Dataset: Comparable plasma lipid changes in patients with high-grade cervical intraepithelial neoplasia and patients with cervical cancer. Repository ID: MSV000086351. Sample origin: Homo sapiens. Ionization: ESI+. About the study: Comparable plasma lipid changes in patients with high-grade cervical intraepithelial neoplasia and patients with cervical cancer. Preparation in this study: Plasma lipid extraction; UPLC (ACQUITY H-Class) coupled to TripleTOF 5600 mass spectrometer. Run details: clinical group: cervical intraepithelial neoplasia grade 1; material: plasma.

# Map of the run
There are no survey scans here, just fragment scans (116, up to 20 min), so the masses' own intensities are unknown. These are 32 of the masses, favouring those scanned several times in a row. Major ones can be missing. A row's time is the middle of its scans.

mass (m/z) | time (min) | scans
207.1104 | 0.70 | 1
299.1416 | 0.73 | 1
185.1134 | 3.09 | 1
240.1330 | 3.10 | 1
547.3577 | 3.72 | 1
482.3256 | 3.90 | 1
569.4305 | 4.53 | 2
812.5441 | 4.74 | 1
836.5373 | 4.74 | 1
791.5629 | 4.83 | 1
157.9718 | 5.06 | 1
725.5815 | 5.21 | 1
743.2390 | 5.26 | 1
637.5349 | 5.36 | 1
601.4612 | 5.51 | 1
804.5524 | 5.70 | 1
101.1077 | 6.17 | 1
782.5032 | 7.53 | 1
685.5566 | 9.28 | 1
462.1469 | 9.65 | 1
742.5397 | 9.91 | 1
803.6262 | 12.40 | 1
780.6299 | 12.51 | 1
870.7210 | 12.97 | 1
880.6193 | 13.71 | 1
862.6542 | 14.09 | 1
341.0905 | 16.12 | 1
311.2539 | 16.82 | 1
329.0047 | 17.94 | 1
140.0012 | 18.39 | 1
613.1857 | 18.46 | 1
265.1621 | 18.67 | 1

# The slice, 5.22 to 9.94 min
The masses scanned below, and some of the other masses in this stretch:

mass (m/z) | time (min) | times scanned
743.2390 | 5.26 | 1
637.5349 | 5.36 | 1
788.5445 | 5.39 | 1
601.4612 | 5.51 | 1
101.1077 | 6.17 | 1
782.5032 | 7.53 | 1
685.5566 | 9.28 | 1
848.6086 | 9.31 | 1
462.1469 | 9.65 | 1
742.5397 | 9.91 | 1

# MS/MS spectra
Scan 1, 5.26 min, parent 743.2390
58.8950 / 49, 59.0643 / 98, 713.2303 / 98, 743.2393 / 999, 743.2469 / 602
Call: Best ion formula, uncertain: C33H43O19+.

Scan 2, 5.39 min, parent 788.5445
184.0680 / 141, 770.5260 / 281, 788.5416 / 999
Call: Tentatively the lipid PS 36:2 (C42H78NO10P, [M+H]+).

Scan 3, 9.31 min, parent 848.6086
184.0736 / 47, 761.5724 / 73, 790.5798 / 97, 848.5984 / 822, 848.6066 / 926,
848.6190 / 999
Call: Likely formula C49H86NO8P ([M+H]+, ion C49H87NO8P+).
Peak assignments:
184.0736 C5H15NO4P+
790.5798 C46H81NO7P+ loss of C3H6O
848.6066 precursor
848.6190 precursor

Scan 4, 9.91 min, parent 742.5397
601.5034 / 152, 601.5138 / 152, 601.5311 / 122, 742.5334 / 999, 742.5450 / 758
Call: Best ion formula, uncertain: C41H77NO8P+.
Peak assignments:
601.5311 C36H74O4P+ loss of C5H3NO4
742.5334 precursor
742.5450 precursor

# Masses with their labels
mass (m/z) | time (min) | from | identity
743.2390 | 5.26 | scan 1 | tentatively C33H43O19+
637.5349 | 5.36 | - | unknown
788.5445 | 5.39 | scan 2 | tentatively PS 36:2, C42H78NO10P [M+H]+
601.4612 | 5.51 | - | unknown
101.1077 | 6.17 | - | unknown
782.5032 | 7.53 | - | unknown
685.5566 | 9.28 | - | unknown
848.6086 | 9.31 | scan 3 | probably C49H86NO8P [M+H]+
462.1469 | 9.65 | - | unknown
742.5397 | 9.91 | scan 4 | tentatively C41H77NO8P+